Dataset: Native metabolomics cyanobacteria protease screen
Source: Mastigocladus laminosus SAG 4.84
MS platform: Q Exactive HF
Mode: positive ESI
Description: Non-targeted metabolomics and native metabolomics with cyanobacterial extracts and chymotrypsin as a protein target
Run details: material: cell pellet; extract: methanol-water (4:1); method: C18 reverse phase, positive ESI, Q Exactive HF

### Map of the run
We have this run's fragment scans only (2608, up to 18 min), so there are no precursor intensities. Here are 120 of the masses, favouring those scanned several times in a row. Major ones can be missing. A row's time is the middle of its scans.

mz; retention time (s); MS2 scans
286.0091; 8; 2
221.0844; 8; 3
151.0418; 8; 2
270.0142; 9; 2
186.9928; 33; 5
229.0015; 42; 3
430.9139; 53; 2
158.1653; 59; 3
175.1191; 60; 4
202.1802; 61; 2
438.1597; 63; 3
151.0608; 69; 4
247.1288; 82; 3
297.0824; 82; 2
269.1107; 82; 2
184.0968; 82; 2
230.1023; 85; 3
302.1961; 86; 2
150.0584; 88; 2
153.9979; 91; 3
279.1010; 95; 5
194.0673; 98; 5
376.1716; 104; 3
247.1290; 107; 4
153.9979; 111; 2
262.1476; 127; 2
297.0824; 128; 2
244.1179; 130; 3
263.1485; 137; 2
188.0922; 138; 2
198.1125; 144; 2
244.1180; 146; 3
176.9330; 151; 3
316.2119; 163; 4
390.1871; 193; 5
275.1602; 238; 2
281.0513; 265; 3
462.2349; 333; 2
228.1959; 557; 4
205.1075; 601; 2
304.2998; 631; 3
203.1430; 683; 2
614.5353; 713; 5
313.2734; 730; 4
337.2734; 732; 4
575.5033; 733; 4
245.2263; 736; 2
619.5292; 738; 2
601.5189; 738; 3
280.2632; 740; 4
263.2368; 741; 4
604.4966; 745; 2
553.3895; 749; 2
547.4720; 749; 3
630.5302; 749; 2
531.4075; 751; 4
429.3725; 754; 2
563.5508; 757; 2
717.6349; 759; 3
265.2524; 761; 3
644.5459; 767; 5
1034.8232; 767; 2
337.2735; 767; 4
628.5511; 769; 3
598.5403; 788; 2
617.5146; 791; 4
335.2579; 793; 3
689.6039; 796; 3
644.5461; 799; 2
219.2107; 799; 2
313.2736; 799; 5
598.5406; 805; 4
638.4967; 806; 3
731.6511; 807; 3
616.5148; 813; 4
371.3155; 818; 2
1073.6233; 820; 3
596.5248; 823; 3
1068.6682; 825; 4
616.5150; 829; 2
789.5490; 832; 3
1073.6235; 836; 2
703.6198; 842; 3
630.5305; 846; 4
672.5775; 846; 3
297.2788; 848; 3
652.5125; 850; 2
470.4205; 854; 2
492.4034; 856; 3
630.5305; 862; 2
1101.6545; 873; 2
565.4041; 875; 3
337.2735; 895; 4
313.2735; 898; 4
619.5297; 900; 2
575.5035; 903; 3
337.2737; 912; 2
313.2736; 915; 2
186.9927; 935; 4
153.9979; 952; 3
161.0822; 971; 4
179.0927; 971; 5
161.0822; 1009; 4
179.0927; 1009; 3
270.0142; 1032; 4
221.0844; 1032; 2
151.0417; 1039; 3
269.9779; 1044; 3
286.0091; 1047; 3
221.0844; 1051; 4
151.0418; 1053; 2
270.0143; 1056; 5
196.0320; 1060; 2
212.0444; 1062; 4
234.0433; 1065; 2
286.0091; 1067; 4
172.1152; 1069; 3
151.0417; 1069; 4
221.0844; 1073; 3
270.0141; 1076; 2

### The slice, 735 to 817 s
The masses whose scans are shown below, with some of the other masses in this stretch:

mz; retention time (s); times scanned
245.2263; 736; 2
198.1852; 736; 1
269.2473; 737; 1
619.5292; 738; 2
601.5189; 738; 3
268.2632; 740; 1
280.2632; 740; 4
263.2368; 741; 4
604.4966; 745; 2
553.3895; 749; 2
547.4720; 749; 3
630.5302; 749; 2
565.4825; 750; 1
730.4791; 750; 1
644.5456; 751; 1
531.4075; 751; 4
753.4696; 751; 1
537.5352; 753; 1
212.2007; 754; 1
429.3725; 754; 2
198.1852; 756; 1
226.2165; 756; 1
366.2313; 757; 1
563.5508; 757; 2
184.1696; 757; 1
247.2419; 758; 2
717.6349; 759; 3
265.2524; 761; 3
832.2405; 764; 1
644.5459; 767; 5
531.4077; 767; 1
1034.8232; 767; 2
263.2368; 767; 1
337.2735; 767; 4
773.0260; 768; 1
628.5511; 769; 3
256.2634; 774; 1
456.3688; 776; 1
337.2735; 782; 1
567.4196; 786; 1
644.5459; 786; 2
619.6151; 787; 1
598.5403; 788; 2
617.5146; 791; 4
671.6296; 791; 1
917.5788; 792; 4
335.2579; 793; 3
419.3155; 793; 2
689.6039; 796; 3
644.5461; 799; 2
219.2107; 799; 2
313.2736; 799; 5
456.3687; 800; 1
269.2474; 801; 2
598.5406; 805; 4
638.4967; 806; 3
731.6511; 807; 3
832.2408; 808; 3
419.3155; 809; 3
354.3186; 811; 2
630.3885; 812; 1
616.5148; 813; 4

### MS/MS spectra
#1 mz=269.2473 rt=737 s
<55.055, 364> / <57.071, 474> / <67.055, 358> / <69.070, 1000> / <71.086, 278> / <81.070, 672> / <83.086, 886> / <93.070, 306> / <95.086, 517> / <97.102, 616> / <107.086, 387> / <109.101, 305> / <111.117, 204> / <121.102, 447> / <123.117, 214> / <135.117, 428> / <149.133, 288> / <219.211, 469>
Ion formula C17H33O2+; adduct and structure open. Class: Fatty Acyls.
Peak formulas, by exact mass:
m/z 55.055 C4H7+
m/z 57.071 C4H9+
m/z 67.055 C5H7+
m/z 69.070 C5H9+
m/z 71.086 C5H11+ (loss of C12H22O2)
m/z 81.070 C6H9+ (loss of C11H24O2)
m/z 83.086 C6H11+ (loss of C11H22O2)
m/z 93.070 C7H9+
m/z 95.086 C7H11+ (loss of C10H22O2)
m/z 97.102 C7H13+ (loss of C10H20O2)
m/z 107.086 C8H11+
m/z 109.101 C8H13+ (loss of C9H20O2)
m/z 111.117 C8H15+ (loss of C9H18O2)
m/z 121.102 C9H13+
m/z 123.117 C9H15+ (loss of C8H18O2)
m/z 135.117 C10H15+
m/z 219.211 C16H27+
Possible structures for C17H34O3 [M+H-H2O]+ (probability):
methyl 7-hydroxyhexadecanoate, CCCCCCCCCC(O)CCCCCC(=O)OC (7%)
methyl 10-hydroxyhexadecanoate, CCCCCCC(O)CCCCCCCCC(=O)OC (7%)
methyl 8-hydroxyhexadecanoate, CCCCCCCCC(O)CCCCCCC(=O)OC (6%)
methyl 6-hydroxyhexadecanoate, CCCCCCCCCCC(O)CCCCC(=O)OC (5%)
methyl 9-hydroxyhexadecanoate, CCCCCCCC(O)CCCCCCCC(=O)OC (3%)
other (72%)

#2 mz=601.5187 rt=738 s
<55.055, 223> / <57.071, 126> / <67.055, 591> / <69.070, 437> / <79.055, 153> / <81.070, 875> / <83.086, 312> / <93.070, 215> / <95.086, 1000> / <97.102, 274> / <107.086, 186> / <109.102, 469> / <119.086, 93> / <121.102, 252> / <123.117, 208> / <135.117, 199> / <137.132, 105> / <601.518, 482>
Ion formula C39H69O4+; adduct and structure open. Class: Glycerolipids.
Peak formulas, by exact mass:
m/z 55.055 C4H7+
m/z 57.071 C4H9+
m/z 67.055 C5H7+
m/z 69.070 C5H9+
m/z 79.055 C6H7+
m/z 81.070 C6H9+
m/z 83.086 C6H11+
m/z 93.070 C7H9+
m/z 95.086 C7H11+
m/z 97.102 C7H13+
m/z 107.086 C8H11+
m/z 109.102 C8H13+
m/z 119.086 C9H11+
m/z 121.102 C9H13+
m/z 123.117 C9H15+
m/z 135.117 C10H15+
m/z 137.132 C10H17+
m/z 601.518 precursor

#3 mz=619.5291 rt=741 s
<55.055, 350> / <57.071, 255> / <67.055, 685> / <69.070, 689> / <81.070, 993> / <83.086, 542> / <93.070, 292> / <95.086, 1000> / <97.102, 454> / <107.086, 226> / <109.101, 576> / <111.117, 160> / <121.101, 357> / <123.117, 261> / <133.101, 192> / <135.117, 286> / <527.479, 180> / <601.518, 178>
Likely formula C39H70O5 ([M+H]+, ion C39H71O5+).
Peak formulas, by exact mass:
m/z 55.055 C4H7+
m/z 57.071 C4H9+
m/z 67.055 C5H7+
m/z 69.070 C5H9+
m/z 81.070 C6H9+
m/z 83.086 C6H11+
m/z 93.070 C7H9+
m/z 95.086 C7H11+
m/z 97.102 C7H13+
m/z 107.086 C8H11+
m/z 109.101 C8H13+
m/z 111.117 C8H15+
m/z 121.101 C9H13+
m/z 123.117 C9H15+
m/z 133.101 C10H13+
m/z 135.117 C10H15+

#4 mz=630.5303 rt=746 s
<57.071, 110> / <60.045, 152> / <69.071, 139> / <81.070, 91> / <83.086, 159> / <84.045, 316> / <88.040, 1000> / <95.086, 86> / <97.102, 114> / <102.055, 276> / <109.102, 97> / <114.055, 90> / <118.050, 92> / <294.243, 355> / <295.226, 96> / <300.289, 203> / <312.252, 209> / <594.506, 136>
Likely formula C36H71NO7 ([M+H]+, ion C36H72NO7+).
Peak formulas, by exact mass:
m/z 57.071 C4H9+
m/z 60.045 C2H6NO+
m/z 69.071 C5H9+
m/z 81.070 C6H9+
m/z 83.086 C6H11+
m/z 84.045 C4H6NO+
m/z 88.040 C3H6NO2+
m/z 95.086 C7H11+
m/z 97.102 C7H13+
m/z 102.055 C4H8NO2+
m/z 109.102 C8H13+
m/z 114.055 C5H8NO2+
m/z 118.050 C4H8NO3+
m/z 294.243 C18H32NO2+

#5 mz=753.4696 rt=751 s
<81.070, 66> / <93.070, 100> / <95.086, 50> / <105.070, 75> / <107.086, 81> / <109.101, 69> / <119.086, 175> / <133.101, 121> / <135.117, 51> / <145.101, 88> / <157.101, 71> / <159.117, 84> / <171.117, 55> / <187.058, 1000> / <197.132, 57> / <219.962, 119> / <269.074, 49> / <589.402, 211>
Ion formula probably C46H66NaO7+.
Peak formulas, by exact mass:
m/z 81.070 C6H9+
m/z 93.070 C7H9+
m/z 95.086 C7H11+
m/z 105.070 C8H9+
m/z 107.086 C8H11+
m/z 109.101 C8H13+
m/z 119.086 C9H11+
m/z 133.101 C10H13+
m/z 135.117 C10H15+
m/z 145.101 C11H13+
m/z 159.117 C12H15+
m/z 171.117 C13H15+
m/z 187.058 C6H12NaO5+
m/z 589.402 C40H54NaO2+ (loss of C6H12O5)
Possible structures for C46H66O7 [M+Na]+ (probability):
Myxoxanthophyll, CC(C=CC=C(C)C=CC=C(C)C=CC(OC1OC(C)C(O)C(O)C1O)C(C)(C)O)=CC=CC=C(C)C=CC=C(C)C=CC1=C(C)CC(O)CC1(C)C (15%)
other (85%)

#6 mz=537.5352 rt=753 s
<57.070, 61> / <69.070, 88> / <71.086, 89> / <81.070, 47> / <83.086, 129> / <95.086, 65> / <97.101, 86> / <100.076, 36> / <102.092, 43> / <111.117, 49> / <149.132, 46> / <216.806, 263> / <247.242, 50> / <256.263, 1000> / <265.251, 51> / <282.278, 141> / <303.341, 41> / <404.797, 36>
Ion formula C34H69N2O2+; adduct and structure open.

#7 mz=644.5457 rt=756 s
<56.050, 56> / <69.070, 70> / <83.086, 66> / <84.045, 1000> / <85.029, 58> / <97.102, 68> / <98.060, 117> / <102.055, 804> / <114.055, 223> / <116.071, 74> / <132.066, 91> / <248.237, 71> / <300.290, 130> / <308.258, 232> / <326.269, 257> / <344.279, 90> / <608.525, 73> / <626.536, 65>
Likely formula C37H73NO7 ([M+H]+, ion C37H74NO7+).
Peak formulas, by exact mass:
m/z 56.050 C3H6N+
m/z 69.070 C5H9+
m/z 83.086 C6H11+
m/z 84.045 C4H6NO+
m/z 85.029 C4H5O2+
m/z 97.102 C7H13+
m/z 98.060 C5H8NO+
m/z 102.055 C4H8NO2+
m/z 114.055 C5H8NO2+
m/z 116.071 C5H10NO2+
m/z 132.066 C5H10NO3+
m/z 248.237 C17H30N+
m/z 300.290 C18H38NO2+
m/z 326.269 C19H36NO3+
m/z 608.525 C37H70NO5+ (loss of 2 H2O)
m/z 626.536 C37H72NO6+ (loss of H2O)

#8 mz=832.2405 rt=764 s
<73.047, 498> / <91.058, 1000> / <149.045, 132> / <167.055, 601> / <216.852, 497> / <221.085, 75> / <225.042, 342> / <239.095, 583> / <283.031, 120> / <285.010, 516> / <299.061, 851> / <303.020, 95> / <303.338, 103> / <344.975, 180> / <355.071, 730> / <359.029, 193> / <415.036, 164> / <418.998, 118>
Reads as siloxane background ion.

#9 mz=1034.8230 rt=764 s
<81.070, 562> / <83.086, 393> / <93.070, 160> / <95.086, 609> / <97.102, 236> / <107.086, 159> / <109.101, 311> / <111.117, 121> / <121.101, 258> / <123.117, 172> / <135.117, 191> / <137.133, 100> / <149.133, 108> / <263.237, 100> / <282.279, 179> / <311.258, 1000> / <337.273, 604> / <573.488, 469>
Fragments with one fitting formula: 149.133 C11H17+, 137.133 C10H17+, 135.117 C10H15+, 123.117 C9H15+, 121.101 C9H13+, 111.117 C8H15+, 109.101 C8H13+, 107.086 C8H11+, 97.102 C7H13+, 95.086 C7H11+, 93.070 C7H9+, 83.086 C6H11+, 81.070 C6H9+. No formula scored well. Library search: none.

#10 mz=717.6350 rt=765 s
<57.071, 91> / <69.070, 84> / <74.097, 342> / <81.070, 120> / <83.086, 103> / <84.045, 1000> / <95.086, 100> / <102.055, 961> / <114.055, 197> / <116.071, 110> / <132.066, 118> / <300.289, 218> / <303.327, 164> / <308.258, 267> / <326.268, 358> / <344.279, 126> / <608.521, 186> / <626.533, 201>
Fragments with one fitting formula: 132.066 C5H10NO3+, 116.071 C5H10NO2+, 114.055 C5H8NO2+, 102.055 C4H8NO2+, 95.086 C7H11+, 84.045 C4H6NO+, 83.086 C6H11+, 81.070 C6H9+, 74.097 C4H12N+, 69.070 C5H9+, 57.071 C4H9+. No formula scored well. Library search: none.

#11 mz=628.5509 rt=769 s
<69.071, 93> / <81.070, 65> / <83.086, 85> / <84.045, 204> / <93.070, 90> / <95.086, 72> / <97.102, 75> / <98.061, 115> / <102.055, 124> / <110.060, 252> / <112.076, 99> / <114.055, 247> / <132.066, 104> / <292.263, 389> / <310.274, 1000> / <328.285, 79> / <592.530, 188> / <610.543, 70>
Ion formula C37H74NO6+; adduct and structure open.
Peak formulas, by exact mass:
m/z 69.071 C5H9+
m/z 81.070 C6H9+
m/z 83.086 C6H11+
m/z 84.045 C4H6NO+
m/z 93.070 C7H9+
m/z 95.086 C7H11+
m/z 97.102 C7H13+
m/z 98.061 C5H8NO+
m/z 102.055 C4H8NO2+
m/z 110.060 C6H8NO+
m/z 112.076 C6H10NO+
m/z 114.055 C5H8NO2+
m/z 132.066 C5H10NO3+
m/z 292.263 C19H34NO+
m/z 310.274 C19H36NO2+
m/z 328.285 C19H38NO3+
m/z 592.530 C37H70NO4+ (loss of 2 H2O)
m/z 610.543 C37H72NO5+ (loss of H2O)

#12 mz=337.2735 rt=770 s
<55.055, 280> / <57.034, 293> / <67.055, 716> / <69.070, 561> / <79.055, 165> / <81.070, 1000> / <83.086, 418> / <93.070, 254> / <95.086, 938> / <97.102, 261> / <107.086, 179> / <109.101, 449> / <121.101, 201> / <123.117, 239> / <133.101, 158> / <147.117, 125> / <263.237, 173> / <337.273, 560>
Ion formula C21H37O3+; adduct and structure open.
Peak formulas, by exact mass:
m/z 55.055 C4H7+
m/z 57.034 C3H5O+
m/z 67.055 C5H7+
m/z 69.070 C5H9+
m/z 79.055 C6H7+
m/z 81.070 C6H9+
m/z 83.086 C6H11+
m/z 93.070 C7H9+
m/z 95.086 C7H11+
m/z 97.102 C7H13+
m/z 107.086 C8H11+
m/z 109.101 C8H13+
m/z 121.101 C9H13+
m/z 123.117 C9H15+
m/z 133.101 C10H13+
m/z 147.117 C11H15+ (loss of C10H22O3)
m/z 337.273 precursor

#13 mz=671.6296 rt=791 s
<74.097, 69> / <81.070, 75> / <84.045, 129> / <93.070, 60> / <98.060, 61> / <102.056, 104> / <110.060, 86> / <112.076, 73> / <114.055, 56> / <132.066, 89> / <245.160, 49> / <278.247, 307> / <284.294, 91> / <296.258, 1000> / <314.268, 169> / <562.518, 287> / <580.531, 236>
Fragments with one fitting formula: 132.066 C5H10NO3+, 114.055 C5H8NO2+, 112.076 C6H10NO+, 110.060 C6H8NO+, 102.056 C4H8NO2+, 98.060 C5H8NO+, 93.070 C7H9+, 84.045 C4H6NO+, 81.070 C6H9+, 74.097 C4H12N+. No formula scored well. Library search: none.

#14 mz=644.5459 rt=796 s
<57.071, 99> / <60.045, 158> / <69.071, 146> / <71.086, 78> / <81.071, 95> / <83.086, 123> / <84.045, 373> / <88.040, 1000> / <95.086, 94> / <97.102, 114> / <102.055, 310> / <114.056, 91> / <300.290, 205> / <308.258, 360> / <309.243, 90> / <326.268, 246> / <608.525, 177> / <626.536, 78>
Likely formula C37H73NO7 ([M+H]+, ion C37H74NO7+).
Peak formulas, by exact mass:
m/z 57.071 C4H9+
m/z 60.045 C2H6NO+
m/z 69.071 C5H9+
m/z 71.086 C5H11+
m/z 81.071 C6H9+
m/z 83.086 C6H11+
m/z 84.045 C4H6NO+
m/z 88.040 C3H6NO2+
m/z 95.086 C7H11+
m/z 97.102 C7H13+
m/z 102.055 C4H8NO2+
m/z 114.056 C5H8NO2+
m/z 300.290 C18H38NO2+
m/z 309.243 C19H33O3+
m/z 608.525 C37H70NO5+ (loss of 2 H2O)
m/z 626.536 C37H72NO6+ (loss of H2O)

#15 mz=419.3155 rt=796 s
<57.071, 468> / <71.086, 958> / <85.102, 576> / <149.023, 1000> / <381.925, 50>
Candidate ion formulas, none certain: C26H43O4+, score 0.81. Top candidate: [M+H]+ of C26H42O4. Assuming C26H43O4+: fragment formulas: 149.023 C8H5O3+, 85.102 C6H13+, 71.086 C5H11+, 57.071 C4H9+. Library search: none.

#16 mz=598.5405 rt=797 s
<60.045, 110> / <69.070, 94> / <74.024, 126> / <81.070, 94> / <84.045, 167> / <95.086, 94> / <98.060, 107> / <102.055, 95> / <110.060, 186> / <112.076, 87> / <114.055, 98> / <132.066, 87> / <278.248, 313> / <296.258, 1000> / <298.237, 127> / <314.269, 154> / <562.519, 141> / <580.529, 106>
Tentatively the lipid Cer 36:1;O4 (C36H71NO5, [M+H]+).
Peak formulas, by exact mass:
m/z 60.045 C2H6NO+
m/z 69.070 C5H9+
m/z 74.024 C2H4NO2+
m/z 81.070 C6H9+
m/z 84.045 C4H6NO+
m/z 95.086 C7H11+
m/z 98.060 C5H8NO+
m/z 102.055 C4H8NO2+
m/z 110.060 C6H8NO+
m/z 112.076 C6H10NO+
m/z 114.055 C5H8NO2+
m/z 132.066 C5H10NO3+
m/z 278.248 C18H32NO+
m/z 296.258 C18H34NO2+
m/z 314.269 C18H36NO3+
m/z 562.519 C36H68NO3+ (loss of 2 H2O)

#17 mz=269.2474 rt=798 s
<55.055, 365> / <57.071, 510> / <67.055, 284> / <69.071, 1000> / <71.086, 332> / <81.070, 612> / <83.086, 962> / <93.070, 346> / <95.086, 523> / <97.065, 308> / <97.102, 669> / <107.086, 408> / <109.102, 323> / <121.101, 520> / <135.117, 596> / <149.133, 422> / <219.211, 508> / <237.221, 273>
Ion formula C17H33O2+; adduct and structure open. Class: Fatty Acyls.
Peak formulas, by exact mass:
m/z 55.055 C4H7+
m/z 57.071 C4H9+
m/z 67.055 C5H7+
m/z 69.071 C5H9+
m/z 71.086 C5H11+ (loss of C12H22O2)
m/z 81.070 C6H9+ (loss of C11H24O2)
m/z 83.086 C6H11+ (loss of C11H22O2)
m/z 93.070 C7H9+
m/z 95.086 C7H11+ (loss of C10H22O2)
m/z 97.065 C6H9O+ (loss of C11H24O)
m/z 97.102 C7H13+ (loss of C10H20O2)
m/z 107.086 C8H11+
m/z 109.102 C8H13+ (loss of C9H20O2)
m/z 121.101 C9H13+
m/z 135.117 C10H15+
m/z 219.211 C16H27+
m/z 237.221 C16H29O+ (loss of CH4O)
Possible structures for C17H34O3 [M+H-H2O]+ (probability):
methyl 7-hydroxyhexadecanoate, CCCCCCCCCC(O)CCCCCC(=O)OC (7%)
methyl 10-hydroxyhexadecanoate, CCCCCCC(O)CCCCCCCCC(=O)OC (7%)
methyl 8-hydroxyhexadecanoate, CCCCCCCCC(O)CCCCCCC(=O)OC (6%)
methyl 6-hydroxyhexadecanoate, CCCCCCCCCCC(O)CCCCC(=O)OC (5%)
methyl 9-hydroxyhexadecanoate, CCCCCCCC(O)CCCCCCCC(=O)OC (3%)
other (72%)

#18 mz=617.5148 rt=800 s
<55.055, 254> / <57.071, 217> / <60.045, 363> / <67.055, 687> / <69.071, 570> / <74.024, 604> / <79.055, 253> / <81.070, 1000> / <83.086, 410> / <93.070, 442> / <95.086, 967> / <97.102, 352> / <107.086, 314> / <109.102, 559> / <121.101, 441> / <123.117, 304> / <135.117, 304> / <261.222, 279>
Ion formula probably C39H69O5+.
Peak formulas, by exact mass:
m/z 55.055 C4H7+
m/z 57.071 C4H9+
m/z 67.055 C5H7+
m/z 69.071 C5H9+
m/z 79.055 C6H7+
m/z 81.070 C6H9+
m/z 83.086 C6H11+
m/z 93.070 C7H9+
m/z 95.086 C7H11+
m/z 97.102 C7H13+
m/z 107.086 C8H11+
m/z 109.102 C8H13+
m/z 121.101 C9H13+
m/z 123.117 C9H15+
m/z 135.117 C10H15+
m/z 261.222 C18H29O+

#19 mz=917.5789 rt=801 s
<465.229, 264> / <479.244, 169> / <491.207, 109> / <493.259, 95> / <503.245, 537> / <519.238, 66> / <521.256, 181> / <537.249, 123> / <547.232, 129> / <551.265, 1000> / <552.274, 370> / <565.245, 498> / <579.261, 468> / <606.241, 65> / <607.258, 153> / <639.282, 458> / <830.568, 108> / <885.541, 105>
Ion formula probably C56H77N4O7+.
Peak formulas, by exact mass:
m/z 479.244 C29H35O6+
m/z 491.207 C29H31O7+
m/z 493.259 C30H37O6+
m/z 537.249 C29H35N3O7+•
m/z 547.232 C30H33N3O7+•
m/z 551.265 C30H37N3O7+•
m/z 552.274 C30H38N3O7+
m/z 565.245 C33H33N4O5+
m/z 579.261 C34H35N4O5+
m/z 639.282 C36H39N4O7+
Possible structures for C56H76N4O7 [M+H]+ (probability):
C=Cc1c(C)c2cc3nc(c4c5nc(cc6[nH]c(cc1[nH]2)c(C)c6CC)C(C)=C5C(=O)OC4(OC)C(=O)OC)C(CCC(=O)OCC=C(C)CCCC(C)CCCC(C)CCCC(C)C)C3C (27%)
C=Cc1c2[nH]c(c1C)C=C1N=C(C(=C(O)C(=O)OC)C3=NC(=CC4=NC(=C2)C(C)=C4CC)C(C)=C3C(=O)OC)C(CCC(=O)OCC=C(C)CCCC(C)CCCC(C)CCCC(C)C)C1C (4%)
other (69%)

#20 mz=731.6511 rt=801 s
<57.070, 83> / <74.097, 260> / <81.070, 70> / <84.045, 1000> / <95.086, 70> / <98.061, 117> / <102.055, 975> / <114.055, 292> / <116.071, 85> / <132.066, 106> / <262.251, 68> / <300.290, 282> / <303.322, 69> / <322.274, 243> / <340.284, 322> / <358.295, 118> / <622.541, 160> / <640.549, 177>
Fragments with one fitting formula: 132.066 C5H10NO3+, 116.071 C5H10NO2+, 114.055 C5H8NO2+, 102.055 C4H8NO2+, 98.061 C5H8NO+, 95.086 C7H11+, 84.045 C4H6NO+, 81.070 C6H9+, 74.097 C4H12N+, 57.070 C4H9+. No formula scored well. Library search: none.

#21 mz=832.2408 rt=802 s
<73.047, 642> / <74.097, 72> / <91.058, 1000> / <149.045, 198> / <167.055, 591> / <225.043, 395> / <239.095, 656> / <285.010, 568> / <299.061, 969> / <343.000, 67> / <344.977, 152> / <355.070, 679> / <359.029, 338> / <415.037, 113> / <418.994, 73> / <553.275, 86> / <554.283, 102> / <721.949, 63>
Reads as siloxane background ion.

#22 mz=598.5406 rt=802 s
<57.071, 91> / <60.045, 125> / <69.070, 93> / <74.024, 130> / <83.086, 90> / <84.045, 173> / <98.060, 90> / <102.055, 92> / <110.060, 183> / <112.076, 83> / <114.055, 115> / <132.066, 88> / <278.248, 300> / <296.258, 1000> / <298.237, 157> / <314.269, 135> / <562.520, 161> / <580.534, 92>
Tentatively the lipid Cer 36:1;O4 (C36H71NO5, [M+H]+).
Peak formulas, by exact mass:
m/z 57.071 C4H9+
m/z 60.045 C2H6NO+
m/z 69.070 C5H9+
m/z 74.024 C2H4NO2+
m/z 83.086 C6H11+
m/z 84.045 C4H6NO+
m/z 98.060 C5H8NO+
m/z 102.055 C4H8NO2+
m/z 110.060 C6H8NO+
m/z 112.076 C6H10NO+
m/z 114.055 C5H8NO2+
m/z 132.066 C5H10NO3+
m/z 278.248 C18H32NO+
m/z 296.258 C18H34NO2+
m/z 562.520 C36H68NO3+ (loss of 2 H2O)

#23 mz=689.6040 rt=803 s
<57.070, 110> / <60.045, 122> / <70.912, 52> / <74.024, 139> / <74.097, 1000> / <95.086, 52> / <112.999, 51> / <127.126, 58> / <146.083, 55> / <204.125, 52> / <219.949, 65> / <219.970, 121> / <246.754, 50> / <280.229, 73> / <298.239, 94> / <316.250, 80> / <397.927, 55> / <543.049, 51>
Fragments with one fitting formula: 95.086 C7H11+, 74.097 C4H12N+, 74.024 C2H4NO2+, 57.070 C4H9+. Candidate ion formulas, none certain: C39H81N2O7+, score 0.29. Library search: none.

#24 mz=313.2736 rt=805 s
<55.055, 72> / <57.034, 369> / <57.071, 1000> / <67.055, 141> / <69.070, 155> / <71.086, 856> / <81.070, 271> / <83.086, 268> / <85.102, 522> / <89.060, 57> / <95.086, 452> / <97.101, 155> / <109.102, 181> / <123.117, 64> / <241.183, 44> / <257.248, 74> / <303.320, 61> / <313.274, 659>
Likely the lipid MG 16:0 (C19H38O4, [M+H-H2O]+).
Peak formulas, by exact mass:
m/z 55.055 C4H7+
m/z 57.034 C3H5O+
m/z 57.071 C4H9+
m/z 67.055 C5H7+
m/z 69.070 C5H9+
m/z 71.086 C5H11+
m/z 81.070 C6H9+
m/z 83.086 C6H11+
m/z 85.102 C6H13+
m/z 95.086 C7H11+
m/z 97.101 C7H13+
m/z 109.102 C8H13+
m/z 123.117 C9H15+ (loss of C10H22O3)
m/z 257.248 C16H33O2+ (loss of C3H4O)
m/z 313.274 precursor

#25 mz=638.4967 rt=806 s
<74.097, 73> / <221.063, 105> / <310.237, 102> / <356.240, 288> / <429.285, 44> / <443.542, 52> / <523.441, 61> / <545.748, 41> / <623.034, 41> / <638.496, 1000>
Ion formula C35H69NNaO7+; adduct and structure open. Another ion of the same compound would help confirm this.

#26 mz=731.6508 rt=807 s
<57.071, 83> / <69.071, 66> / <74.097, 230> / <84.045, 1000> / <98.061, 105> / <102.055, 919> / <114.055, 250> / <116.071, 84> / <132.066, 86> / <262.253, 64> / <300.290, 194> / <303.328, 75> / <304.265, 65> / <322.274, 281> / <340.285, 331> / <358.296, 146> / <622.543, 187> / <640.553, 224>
Fragments with one fitting formula: 132.066 C5H10NO3+, 116.071 C5H10NO2+, 114.055 C5H8NO2+, 102.055 C4H8NO2+, 98.061 C5H8NO+, 84.045 C4H6NO+, 74.097 C4H12N+, 69.071 C5H9+. Candidate ion formulas, none certain: C42H87N2O7+, score 0.35. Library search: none.

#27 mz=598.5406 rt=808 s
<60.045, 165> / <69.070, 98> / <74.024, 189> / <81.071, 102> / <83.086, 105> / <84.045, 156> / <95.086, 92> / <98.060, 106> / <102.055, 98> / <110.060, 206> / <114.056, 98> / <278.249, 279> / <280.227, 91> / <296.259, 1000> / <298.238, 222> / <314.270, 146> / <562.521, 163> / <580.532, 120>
Tentatively the lipid Cer 36:1;O4 (C36H71NO5, [M+H]+).
Peak formulas, by exact mass:
m/z 60.045 C2H6NO+
m/z 69.070 C5H9+
m/z 74.024 C2H4NO2+
m/z 81.071 C6H9+
m/z 83.086 C6H11+
m/z 84.045 C4H6NO+
m/z 95.086 C7H11+
m/z 98.060 C5H8NO+
m/z 102.055 C4H8NO2+
m/z 110.060 C6H8NO+
m/z 114.056 C5H8NO2+
m/z 278.249 C18H32NO+
m/z 296.259 C18H34NO2+
m/z 298.238 C17H32NO3+
m/z 314.270 C18H36NO3+
m/z 562.521 C36H68NO3+ (loss of 2 H2O)
m/z 580.532 C36H70NO4+ (loss of H2O)

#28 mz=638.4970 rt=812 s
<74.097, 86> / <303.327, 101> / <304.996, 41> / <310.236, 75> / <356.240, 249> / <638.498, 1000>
Ion formula C35H69NNaO7+; adduct and structure open. Another ion of the same compound would help confirm this.

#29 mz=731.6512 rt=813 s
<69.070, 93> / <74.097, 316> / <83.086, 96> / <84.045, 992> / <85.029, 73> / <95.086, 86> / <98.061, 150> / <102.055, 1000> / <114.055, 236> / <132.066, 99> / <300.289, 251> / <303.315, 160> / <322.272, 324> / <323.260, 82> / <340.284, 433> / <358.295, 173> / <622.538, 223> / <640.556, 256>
Fragments with one fitting formula: 132.066 C5H10NO3+, 114.055 C5H8NO2+, 102.055 C4H8NO2+, 98.061 C5H8NO+, 95.086 C7H11+, 84.045 C4H6NO+, 74.097 C4H12N+, 69.070 C5H9+. No formula scored well. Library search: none.

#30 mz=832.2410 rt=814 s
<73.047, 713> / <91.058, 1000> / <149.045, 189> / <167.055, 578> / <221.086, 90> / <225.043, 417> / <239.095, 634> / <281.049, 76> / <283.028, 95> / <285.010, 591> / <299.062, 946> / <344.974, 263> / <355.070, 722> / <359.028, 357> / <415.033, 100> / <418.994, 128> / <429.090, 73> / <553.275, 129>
Reads as siloxane background ion.

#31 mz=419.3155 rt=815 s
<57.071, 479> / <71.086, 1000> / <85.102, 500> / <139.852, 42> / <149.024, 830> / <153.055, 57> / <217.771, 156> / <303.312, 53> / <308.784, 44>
Candidate ion formulas, none certain: C26H43O4+, score 0.83. Top candidate: [M+H]+ of C26H42O4. Assuming C26H43O4+: assigned ions: 153.055 C8H9O3+, 149.024 C8H5O3+, 85.102 C6H13+, 71.086 C5H11+, 57.071 C4H9+. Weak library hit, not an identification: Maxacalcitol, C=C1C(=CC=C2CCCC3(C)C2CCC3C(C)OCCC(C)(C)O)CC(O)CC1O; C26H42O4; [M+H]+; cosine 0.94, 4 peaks.

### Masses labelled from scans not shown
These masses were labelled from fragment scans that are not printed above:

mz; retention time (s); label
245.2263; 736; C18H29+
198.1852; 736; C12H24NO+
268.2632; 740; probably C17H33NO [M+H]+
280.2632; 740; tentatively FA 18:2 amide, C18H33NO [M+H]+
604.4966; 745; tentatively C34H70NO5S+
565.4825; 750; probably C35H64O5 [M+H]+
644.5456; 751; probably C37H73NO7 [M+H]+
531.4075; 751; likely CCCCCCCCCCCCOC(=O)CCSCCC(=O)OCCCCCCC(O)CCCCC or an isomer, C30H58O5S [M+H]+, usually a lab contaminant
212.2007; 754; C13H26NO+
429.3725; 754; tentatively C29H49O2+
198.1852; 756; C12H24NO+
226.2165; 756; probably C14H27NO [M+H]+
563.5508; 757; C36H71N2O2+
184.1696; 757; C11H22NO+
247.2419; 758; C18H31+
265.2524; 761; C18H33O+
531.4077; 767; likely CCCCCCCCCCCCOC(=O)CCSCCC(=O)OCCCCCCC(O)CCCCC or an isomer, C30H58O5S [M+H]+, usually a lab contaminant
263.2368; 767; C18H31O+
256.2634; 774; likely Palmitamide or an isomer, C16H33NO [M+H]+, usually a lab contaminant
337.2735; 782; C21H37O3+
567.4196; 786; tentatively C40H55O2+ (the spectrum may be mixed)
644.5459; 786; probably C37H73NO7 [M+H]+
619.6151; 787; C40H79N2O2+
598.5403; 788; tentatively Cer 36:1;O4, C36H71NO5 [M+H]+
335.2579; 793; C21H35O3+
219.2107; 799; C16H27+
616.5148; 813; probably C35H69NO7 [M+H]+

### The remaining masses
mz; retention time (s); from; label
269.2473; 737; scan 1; C17H33O2+
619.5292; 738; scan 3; probably C39H70O5 [M+H]+
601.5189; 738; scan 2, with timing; probably [M+H-H2O]+ of the molecule that gives 619.5292 (C39H70O5)
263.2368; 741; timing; probably [M+H-NH3]+ of the molecule that gives 280.2632 (tentatively FA 18:2 amide)
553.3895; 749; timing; probably [M+Na]+ of the molecule that gives 531.4075 (likely CCCCCCCCCCCCOC(=O)CCSCCC(=O)OCCCCCCC(O)CCCCC or an isomer), usually a lab contaminant
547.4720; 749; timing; probably [M+H-H2O]+ of the molecule that gives 565.4825 (C35H64O5)
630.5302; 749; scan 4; probably C36H71NO7 [M+H]+
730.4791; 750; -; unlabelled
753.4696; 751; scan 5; tentatively C46H66NaO7+
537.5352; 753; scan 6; probably C34H69N2O2+
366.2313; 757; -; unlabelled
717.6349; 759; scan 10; unlabelled
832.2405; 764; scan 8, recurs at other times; probably a siloxane background ion (perhaps background, or a peak's tail)
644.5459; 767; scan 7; probably C37H73NO7 [M+H]+
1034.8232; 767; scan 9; unlabelled
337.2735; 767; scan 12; C21H37O3+
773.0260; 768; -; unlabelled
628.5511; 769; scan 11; C37H74NO6+
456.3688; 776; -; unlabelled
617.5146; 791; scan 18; tentatively C39H69O5+
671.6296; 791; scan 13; unlabelled
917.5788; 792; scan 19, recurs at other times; tentatively C56H77N4O7+ (perhaps background, or a peak's tail)
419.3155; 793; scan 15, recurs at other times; unlabelled (perhaps background, or a peak's tail)
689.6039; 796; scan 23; unlabelled
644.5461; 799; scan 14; probably C37H73NO7 [M+H]+
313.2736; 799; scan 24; likely MG 16:0, C19H38O4 [M+H-H2O]+
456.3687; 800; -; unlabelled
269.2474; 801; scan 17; C17H33O2+
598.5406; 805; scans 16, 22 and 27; tentatively Cer 36:1;O4, C36H71NO5 [M+H]+
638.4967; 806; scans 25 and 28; probably C35H69NNaO7+
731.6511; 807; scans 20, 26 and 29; unlabelled
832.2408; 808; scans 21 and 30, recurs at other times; probably a siloxane background ion (perhaps background, or a peak's tail)
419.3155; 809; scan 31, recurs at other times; unlabelled (perhaps background, or a peak's tail)
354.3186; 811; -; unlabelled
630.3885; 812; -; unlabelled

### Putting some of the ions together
- At 738 s, 2 masses probably come from one molecule, C39H70O5: 619.5292 [M+H]+ and 601.5189 [M+H-H2O]+.
- At 740 s, 2 masses probably come from one molecule, tentatively FA 18:2 amide (C18H33NO): 280.2632 [M+H]+ and 263.2368 [M+H-NH3]+.
- At 750 s, 2 masses probably come from one molecule, C35H64O5: 565.4825 [M+H]+ and 547.4720 [M+H-H2O]+.
- At 751 s, 2 masses probably come from one molecule, likely CCCCCCCCCCCCOC(=O)CCSCCC(=O)OCCCCCCC(O)CCCCC or an isomer (C30H58O5S), usually a lab contaminant: 531.4075 [M+H]+ and 553.3895 [M+Na]+.